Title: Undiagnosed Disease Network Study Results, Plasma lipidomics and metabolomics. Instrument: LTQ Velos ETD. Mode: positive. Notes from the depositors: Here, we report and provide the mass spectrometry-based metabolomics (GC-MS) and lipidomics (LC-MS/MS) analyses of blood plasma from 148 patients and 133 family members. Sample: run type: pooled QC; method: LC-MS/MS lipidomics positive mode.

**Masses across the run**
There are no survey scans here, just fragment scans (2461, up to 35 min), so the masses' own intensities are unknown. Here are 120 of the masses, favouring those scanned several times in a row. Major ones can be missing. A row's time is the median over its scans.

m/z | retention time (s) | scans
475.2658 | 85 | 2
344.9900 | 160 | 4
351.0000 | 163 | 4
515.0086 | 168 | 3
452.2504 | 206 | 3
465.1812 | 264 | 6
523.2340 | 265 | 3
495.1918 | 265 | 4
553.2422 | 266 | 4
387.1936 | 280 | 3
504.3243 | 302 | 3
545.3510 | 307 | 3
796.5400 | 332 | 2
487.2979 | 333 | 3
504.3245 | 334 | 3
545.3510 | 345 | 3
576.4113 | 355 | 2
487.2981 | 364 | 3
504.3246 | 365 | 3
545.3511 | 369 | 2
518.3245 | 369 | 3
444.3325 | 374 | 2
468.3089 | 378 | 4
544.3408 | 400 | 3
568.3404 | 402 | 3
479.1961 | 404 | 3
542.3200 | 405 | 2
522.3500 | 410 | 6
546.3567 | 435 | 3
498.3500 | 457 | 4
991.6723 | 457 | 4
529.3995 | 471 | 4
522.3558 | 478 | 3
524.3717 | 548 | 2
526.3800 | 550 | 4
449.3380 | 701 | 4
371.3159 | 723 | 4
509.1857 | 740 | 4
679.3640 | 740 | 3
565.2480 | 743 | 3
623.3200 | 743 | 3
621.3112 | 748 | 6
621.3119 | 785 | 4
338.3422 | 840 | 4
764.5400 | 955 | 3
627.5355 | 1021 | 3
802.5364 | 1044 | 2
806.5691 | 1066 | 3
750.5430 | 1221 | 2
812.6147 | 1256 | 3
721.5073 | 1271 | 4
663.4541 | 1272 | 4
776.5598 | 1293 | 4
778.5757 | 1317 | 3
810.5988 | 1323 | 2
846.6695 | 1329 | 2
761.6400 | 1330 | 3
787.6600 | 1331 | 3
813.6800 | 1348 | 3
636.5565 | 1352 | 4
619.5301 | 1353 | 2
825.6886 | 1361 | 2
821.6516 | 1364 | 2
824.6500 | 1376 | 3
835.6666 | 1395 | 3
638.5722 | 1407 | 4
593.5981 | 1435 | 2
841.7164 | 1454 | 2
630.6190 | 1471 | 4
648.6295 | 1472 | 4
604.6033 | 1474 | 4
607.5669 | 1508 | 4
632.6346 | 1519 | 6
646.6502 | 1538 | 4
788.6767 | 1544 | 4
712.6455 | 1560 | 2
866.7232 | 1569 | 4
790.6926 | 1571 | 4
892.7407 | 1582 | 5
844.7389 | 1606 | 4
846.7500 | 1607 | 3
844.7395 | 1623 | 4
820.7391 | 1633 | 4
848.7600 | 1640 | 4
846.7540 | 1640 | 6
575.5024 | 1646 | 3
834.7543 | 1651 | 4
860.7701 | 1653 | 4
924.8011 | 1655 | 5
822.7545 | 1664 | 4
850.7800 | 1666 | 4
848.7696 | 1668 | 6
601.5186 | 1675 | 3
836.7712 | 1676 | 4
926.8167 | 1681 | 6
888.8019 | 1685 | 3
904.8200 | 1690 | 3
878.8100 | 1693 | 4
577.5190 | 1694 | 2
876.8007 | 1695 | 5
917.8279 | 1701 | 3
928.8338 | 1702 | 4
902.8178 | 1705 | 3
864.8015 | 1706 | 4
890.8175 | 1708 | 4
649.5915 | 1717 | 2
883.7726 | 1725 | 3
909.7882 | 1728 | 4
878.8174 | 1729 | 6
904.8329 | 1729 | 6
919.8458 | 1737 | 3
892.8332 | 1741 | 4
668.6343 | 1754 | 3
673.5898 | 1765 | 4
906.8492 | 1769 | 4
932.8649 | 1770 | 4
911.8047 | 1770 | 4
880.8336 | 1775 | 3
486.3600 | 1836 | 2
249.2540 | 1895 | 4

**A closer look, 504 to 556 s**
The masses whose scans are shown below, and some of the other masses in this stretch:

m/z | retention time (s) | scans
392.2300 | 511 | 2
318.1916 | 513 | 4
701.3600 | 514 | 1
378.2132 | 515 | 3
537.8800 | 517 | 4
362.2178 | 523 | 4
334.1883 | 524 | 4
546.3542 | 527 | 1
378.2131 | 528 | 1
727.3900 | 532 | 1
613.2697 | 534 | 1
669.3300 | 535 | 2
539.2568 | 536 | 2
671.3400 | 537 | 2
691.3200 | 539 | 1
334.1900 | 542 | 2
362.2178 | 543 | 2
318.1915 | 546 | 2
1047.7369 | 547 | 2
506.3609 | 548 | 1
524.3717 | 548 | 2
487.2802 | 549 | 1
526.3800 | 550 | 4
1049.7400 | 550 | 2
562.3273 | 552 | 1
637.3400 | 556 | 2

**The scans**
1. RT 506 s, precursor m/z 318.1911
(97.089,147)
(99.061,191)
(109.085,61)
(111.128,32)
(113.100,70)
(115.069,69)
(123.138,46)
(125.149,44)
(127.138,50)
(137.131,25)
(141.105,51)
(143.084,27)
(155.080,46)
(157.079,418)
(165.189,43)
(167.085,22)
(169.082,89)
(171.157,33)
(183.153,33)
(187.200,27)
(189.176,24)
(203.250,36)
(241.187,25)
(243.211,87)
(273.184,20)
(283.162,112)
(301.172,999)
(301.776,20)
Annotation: Best ion formula, uncertain: C15H28NO6+. This scan alone may not settle the call. Some main peaks are unassigned, so the spectrum may be mixed.

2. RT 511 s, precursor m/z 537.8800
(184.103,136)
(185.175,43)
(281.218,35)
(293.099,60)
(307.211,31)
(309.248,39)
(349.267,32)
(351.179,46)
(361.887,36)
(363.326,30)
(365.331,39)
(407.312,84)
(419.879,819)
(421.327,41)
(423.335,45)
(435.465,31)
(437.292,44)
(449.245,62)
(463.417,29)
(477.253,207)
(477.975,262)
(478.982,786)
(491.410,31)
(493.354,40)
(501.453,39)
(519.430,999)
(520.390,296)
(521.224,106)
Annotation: Reads as inorganic or metal-containing ion. This scan alone may not settle the call.

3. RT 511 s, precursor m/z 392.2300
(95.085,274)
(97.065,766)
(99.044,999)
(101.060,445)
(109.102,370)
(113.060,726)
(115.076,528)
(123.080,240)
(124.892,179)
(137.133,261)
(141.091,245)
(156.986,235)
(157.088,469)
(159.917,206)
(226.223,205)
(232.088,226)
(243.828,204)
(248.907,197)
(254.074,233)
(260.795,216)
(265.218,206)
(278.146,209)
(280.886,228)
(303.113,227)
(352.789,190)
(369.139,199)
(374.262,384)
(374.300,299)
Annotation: Best ion formula, uncertain: C18H34NO8+. This scan alone may not settle the call.
Fragment ions: m/z 95.085 C7H11+; m/z 97.065 C6H9O+; m/z 99.044 C5H7O2+; m/z 101.060 C5H9O2+; m/z 109.102 C8H13+; m/z 113.060 C6H9O2+; m/z 115.076 C6H11O2+; m/z 123.080 C8H11O+; m/z 137.133 C10H17+; m/z 141.091 C8H13O2+; m/z 265.218 C17H29O2+

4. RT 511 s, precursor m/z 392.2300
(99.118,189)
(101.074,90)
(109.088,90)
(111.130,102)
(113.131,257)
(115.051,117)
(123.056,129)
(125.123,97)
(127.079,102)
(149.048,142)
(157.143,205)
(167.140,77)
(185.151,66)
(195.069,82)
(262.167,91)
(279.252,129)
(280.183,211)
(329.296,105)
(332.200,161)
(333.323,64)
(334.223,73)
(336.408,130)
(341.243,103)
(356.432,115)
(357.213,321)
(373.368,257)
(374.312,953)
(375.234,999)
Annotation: Small ions: 123.056 C6H7N2O+, 115.051 C4H7N2O2+. No confident formula. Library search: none.

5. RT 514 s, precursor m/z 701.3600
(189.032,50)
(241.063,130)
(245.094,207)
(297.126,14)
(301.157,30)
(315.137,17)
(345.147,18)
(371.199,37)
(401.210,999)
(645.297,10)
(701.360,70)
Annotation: Best ion formula, uncertain: C35H59O10P2+.
Fragment ions: m/z 189.032 C7H10O4P+; m/z 241.063 C11H14O4P+; m/z 245.094 C11H18O4P+; m/z 401.210 C20H34O6P+; m/z 701.360 precursor

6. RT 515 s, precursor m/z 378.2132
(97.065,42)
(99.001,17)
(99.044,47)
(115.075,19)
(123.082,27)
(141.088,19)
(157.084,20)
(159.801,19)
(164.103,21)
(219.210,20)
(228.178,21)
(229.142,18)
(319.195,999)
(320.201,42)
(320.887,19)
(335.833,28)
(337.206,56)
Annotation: Best ion formula, uncertain: C17H32NO8+. This scan alone may not settle the call.

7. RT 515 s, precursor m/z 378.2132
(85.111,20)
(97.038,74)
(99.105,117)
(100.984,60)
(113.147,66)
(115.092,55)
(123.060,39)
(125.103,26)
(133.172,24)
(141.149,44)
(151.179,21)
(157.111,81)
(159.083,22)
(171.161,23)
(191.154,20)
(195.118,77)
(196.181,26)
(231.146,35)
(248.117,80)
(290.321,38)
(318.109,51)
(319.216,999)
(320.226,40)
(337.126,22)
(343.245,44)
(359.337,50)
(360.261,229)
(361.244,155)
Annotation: Best ion formula, uncertain: C17H32NO8+. This scan alone may not settle the call.

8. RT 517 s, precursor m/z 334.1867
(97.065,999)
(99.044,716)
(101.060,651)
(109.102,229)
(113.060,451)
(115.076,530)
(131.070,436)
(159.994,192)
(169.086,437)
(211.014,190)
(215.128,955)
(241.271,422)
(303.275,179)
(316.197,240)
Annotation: Best ion formula, uncertain: C15H28NO7+. This spectrum alone may not be enough to confirm it.
Fragment ions: m/z 97.065 C6H9O+; m/z 99.044 C5H7O2+; m/z 101.060 C5H9O2+; m/z 109.102 C8H13+; m/z 113.060 C6H9O2+; m/z 115.076 C6H11O2+; m/z 131.070 C6H11O3+; m/z 169.086 C9H13O3+; m/z 215.128 C11H19O4+

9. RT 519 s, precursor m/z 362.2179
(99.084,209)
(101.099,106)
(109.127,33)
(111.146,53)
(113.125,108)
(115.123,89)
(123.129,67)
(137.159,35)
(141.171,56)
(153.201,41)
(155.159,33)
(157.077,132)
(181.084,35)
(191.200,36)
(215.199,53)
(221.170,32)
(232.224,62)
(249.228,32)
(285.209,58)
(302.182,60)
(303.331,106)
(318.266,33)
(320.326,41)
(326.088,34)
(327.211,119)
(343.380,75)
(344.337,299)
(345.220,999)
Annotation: Ion formula C17H32NO7+; adduct and structure open. This scan alone may not settle the call.

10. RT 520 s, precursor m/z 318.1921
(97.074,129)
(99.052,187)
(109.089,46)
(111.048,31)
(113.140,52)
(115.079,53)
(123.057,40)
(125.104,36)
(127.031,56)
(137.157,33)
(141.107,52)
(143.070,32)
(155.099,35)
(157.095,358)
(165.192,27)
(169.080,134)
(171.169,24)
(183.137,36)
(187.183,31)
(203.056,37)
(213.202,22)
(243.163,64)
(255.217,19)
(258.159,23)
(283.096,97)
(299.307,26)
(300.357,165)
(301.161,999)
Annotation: Best ion formula, uncertain: C15H28NO6+. This scan alone may not settle the call.

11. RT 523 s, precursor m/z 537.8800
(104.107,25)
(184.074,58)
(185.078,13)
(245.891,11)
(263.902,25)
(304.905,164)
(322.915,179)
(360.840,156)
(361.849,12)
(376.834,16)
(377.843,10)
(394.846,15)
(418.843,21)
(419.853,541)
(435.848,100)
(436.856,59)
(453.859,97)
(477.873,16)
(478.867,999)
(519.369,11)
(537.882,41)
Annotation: Reads as inorganic or metal-containing ion.

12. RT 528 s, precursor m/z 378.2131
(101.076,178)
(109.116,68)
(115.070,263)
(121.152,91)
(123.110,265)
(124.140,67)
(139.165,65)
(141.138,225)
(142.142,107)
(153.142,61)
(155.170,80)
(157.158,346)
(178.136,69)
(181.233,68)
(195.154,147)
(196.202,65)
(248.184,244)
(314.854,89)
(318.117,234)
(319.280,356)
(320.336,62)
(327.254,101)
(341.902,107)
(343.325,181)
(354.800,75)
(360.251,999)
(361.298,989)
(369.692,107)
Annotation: Best ion formula, uncertain: C17H32NO8+. This scan alone may not settle the call.

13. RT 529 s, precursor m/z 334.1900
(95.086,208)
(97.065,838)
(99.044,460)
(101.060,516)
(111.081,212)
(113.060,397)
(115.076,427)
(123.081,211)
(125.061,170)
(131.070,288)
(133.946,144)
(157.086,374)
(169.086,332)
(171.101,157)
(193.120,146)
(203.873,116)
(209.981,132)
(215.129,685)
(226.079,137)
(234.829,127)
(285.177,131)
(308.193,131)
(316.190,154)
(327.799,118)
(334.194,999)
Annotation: Small ions: 157.086 C8H13O3+, 131.070 C6H11O3+, 125.061 C7H9O2+, 123.081 C8H11O+, 115.076 C6H11O2+, 113.060 C6H9O2+, 111.081 C7H11O+, 95.086 C7H11+. No confident formula. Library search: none.

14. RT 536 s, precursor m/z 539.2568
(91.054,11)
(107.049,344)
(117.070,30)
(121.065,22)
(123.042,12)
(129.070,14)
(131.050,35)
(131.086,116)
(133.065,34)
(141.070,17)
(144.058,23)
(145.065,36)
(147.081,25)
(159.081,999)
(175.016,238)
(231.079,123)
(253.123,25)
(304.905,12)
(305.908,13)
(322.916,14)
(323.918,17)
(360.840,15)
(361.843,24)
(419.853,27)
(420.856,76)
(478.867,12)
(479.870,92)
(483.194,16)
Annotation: Small ions: 131.086 C10H11+, 107.049 C7H7O+. Tentative formulas, best first: C31H40O6P+ 0.13. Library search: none.

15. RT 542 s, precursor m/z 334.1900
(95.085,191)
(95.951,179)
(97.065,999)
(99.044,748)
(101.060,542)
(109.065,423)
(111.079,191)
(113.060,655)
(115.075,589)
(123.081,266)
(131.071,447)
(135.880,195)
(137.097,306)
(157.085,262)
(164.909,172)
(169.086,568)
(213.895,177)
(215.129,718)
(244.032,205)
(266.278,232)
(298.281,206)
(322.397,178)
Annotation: Small ions: 137.097 C9H13O+, 131.071 C6H11O3+, 115.075 C6H11O2+, 101.060 C5H9O2+. No confident formula. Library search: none.

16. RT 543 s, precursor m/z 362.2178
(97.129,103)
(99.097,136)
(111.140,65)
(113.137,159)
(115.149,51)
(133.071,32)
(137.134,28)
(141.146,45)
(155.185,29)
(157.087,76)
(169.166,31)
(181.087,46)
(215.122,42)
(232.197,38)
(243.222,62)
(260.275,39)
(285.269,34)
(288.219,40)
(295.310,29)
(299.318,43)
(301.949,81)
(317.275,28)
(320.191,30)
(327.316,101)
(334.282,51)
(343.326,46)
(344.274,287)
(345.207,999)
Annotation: Ion formula C17H32NO7+; adduct and structure open. This scan alone may not settle the call.

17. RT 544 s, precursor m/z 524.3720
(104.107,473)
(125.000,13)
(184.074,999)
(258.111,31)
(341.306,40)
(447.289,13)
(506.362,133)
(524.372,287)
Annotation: Level 3: LPC 18:0 | C26H54NO7P | [M+H]+.
Fragment ions: m/z 104.107 C5H14NO+; m/z 184.074 C5H15NO4P+; m/z 506.362 C26H53NO6P+ loss of H2O; m/z 524.372 precursor

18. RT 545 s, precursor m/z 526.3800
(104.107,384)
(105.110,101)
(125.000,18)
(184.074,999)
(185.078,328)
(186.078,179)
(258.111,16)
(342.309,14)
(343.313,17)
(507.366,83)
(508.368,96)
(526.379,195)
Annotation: Best ion formula, uncertain: C26H55NO7P+. What was isolated is the M+2 isotope of that ion.

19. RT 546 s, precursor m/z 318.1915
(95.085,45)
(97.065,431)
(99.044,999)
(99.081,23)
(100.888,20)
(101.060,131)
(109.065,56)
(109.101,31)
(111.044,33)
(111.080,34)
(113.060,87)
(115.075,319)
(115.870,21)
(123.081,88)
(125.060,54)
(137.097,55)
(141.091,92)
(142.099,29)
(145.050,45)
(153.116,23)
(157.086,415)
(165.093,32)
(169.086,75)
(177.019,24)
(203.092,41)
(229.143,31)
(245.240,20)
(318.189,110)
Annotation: Likely formula C15H24O6 ([M+NH4]+, ion C15H28NO6+).
Chance of each structure for C15H24O6 [M+NH4]+: CC=COC1C(C2COC(C)(C)O2)OC2OC(C)(C)OC21, p=11%; none of these, p=89%
Fragment ions: m/z 95.085 C7H11+; m/z 97.065 C6H9O+; m/z 99.044 C5H7O2+; m/z 101.060 C5H9O2+; m/z 109.065 C7H9O+; m/z 113.060 C6H9O2+; m/z 115.075 C6H11O2+; m/z 123.081 C8H11O+; m/z 125.060 C7H9O2+; m/z 137.097 C9H13O+; m/z 141.091 C8H13O2+; m/z 145.050 C6H9O4+; m/z 157.086 C8H13O3+; m/z 169.086 C9H13O3+; m/z 203.092 C9H15O5+; m/z 318.189 precursor

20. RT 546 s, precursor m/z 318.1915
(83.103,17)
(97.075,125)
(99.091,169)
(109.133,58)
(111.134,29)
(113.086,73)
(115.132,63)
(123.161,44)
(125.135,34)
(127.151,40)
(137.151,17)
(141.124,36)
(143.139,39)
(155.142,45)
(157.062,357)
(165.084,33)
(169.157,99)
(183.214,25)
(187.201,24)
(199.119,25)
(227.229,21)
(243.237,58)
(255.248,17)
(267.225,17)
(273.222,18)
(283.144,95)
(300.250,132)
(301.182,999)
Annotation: Ion formula C15H28NO6+; adduct and structure open. This scan alone may not settle the call. Some main peaks are unassigned, so the spectrum may be mixed.

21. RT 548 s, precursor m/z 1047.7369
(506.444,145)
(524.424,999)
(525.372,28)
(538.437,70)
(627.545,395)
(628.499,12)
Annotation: Appears at about the same time as scan 17, and together they fit one molecule, C26H54NO7P, as [M+H]+ there and [2M+H]+ here. The ion is then C52H109N2O14P2+.

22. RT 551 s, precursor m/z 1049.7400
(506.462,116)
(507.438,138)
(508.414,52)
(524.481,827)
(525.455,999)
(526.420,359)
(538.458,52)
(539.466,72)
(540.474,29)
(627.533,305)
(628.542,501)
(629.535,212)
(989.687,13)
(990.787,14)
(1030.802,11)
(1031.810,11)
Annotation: Ion formula C52H109N2O14P2+; adduct and structure open. What was isolated is the M+2 isotope of that ion.

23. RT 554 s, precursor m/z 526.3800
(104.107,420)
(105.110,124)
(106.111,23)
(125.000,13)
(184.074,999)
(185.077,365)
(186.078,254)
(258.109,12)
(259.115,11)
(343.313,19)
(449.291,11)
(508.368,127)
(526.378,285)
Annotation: Best ion formula, uncertain: C26H55NO7P+. Likely class: Glycerophospholipids. What was isolated is the M+2 isotope of that ion.

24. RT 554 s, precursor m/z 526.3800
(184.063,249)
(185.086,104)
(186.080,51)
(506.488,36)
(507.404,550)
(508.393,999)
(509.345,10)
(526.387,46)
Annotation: Best ion formula, uncertain: C26H55NO7P+. What was isolated is the M+2 isotope of that ion.

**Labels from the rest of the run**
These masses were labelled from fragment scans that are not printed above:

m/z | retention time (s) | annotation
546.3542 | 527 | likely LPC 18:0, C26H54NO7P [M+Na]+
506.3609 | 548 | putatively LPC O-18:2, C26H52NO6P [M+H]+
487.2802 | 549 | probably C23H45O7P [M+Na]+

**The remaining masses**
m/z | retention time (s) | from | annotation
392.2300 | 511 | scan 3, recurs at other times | tentatively C18H34NO8+ (perhaps background, or a peak's tail)
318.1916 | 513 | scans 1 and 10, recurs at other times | tentatively C15H28NO6+ (the spectrum may be mixed) (perhaps background, or a peak's tail)
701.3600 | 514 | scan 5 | tentatively C35H59O10P2+
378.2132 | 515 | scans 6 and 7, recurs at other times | tentatively C17H32NO8+ (perhaps background, or a peak's tail)
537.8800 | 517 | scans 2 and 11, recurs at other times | probably an inorganic or metal-containing ion (perhaps background, or a peak's tail)
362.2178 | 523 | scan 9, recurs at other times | probably C17H32NO7+ (perhaps background, or a peak's tail)
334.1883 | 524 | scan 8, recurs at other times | tentatively C15H28NO7+ (perhaps background, or a peak's tail)
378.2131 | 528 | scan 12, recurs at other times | tentatively C17H32NO8+ (perhaps background, or a peak's tail)
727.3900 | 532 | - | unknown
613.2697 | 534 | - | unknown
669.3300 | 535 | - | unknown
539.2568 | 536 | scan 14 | unknown
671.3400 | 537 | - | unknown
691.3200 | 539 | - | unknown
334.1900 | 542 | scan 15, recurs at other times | unknown (perhaps background, or a peak's tail)
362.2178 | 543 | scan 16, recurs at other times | probably C17H32NO7+ (perhaps background, or a peak's tail)
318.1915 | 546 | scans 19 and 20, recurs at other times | probably C15H24O6 [M+NH4]+ (perhaps background, or a peak's tail)
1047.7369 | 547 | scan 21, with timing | probably [2M+H]+ of the molecule that gives 524.3717 (LPC 18:0)
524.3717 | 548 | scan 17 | LPC 18:0, C26H54NO7P [M+H]+
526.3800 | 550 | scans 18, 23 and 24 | perhaps an isotope peak of C26H55NO7P+
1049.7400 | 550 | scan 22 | perhaps an isotope peak of C52H109N2O14P2+
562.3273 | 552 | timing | probably [M+K]+ of the molecule that gives 524.3717 (LPC 18:0)
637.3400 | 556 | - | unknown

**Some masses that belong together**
- At 548 s, 3 masses probably come from one molecule, LPC 18:0 (C26H54NO7P): 524.3717 [M+H]+, 562.3273 [M+K]+ and 1047.7369 [2M+H]+.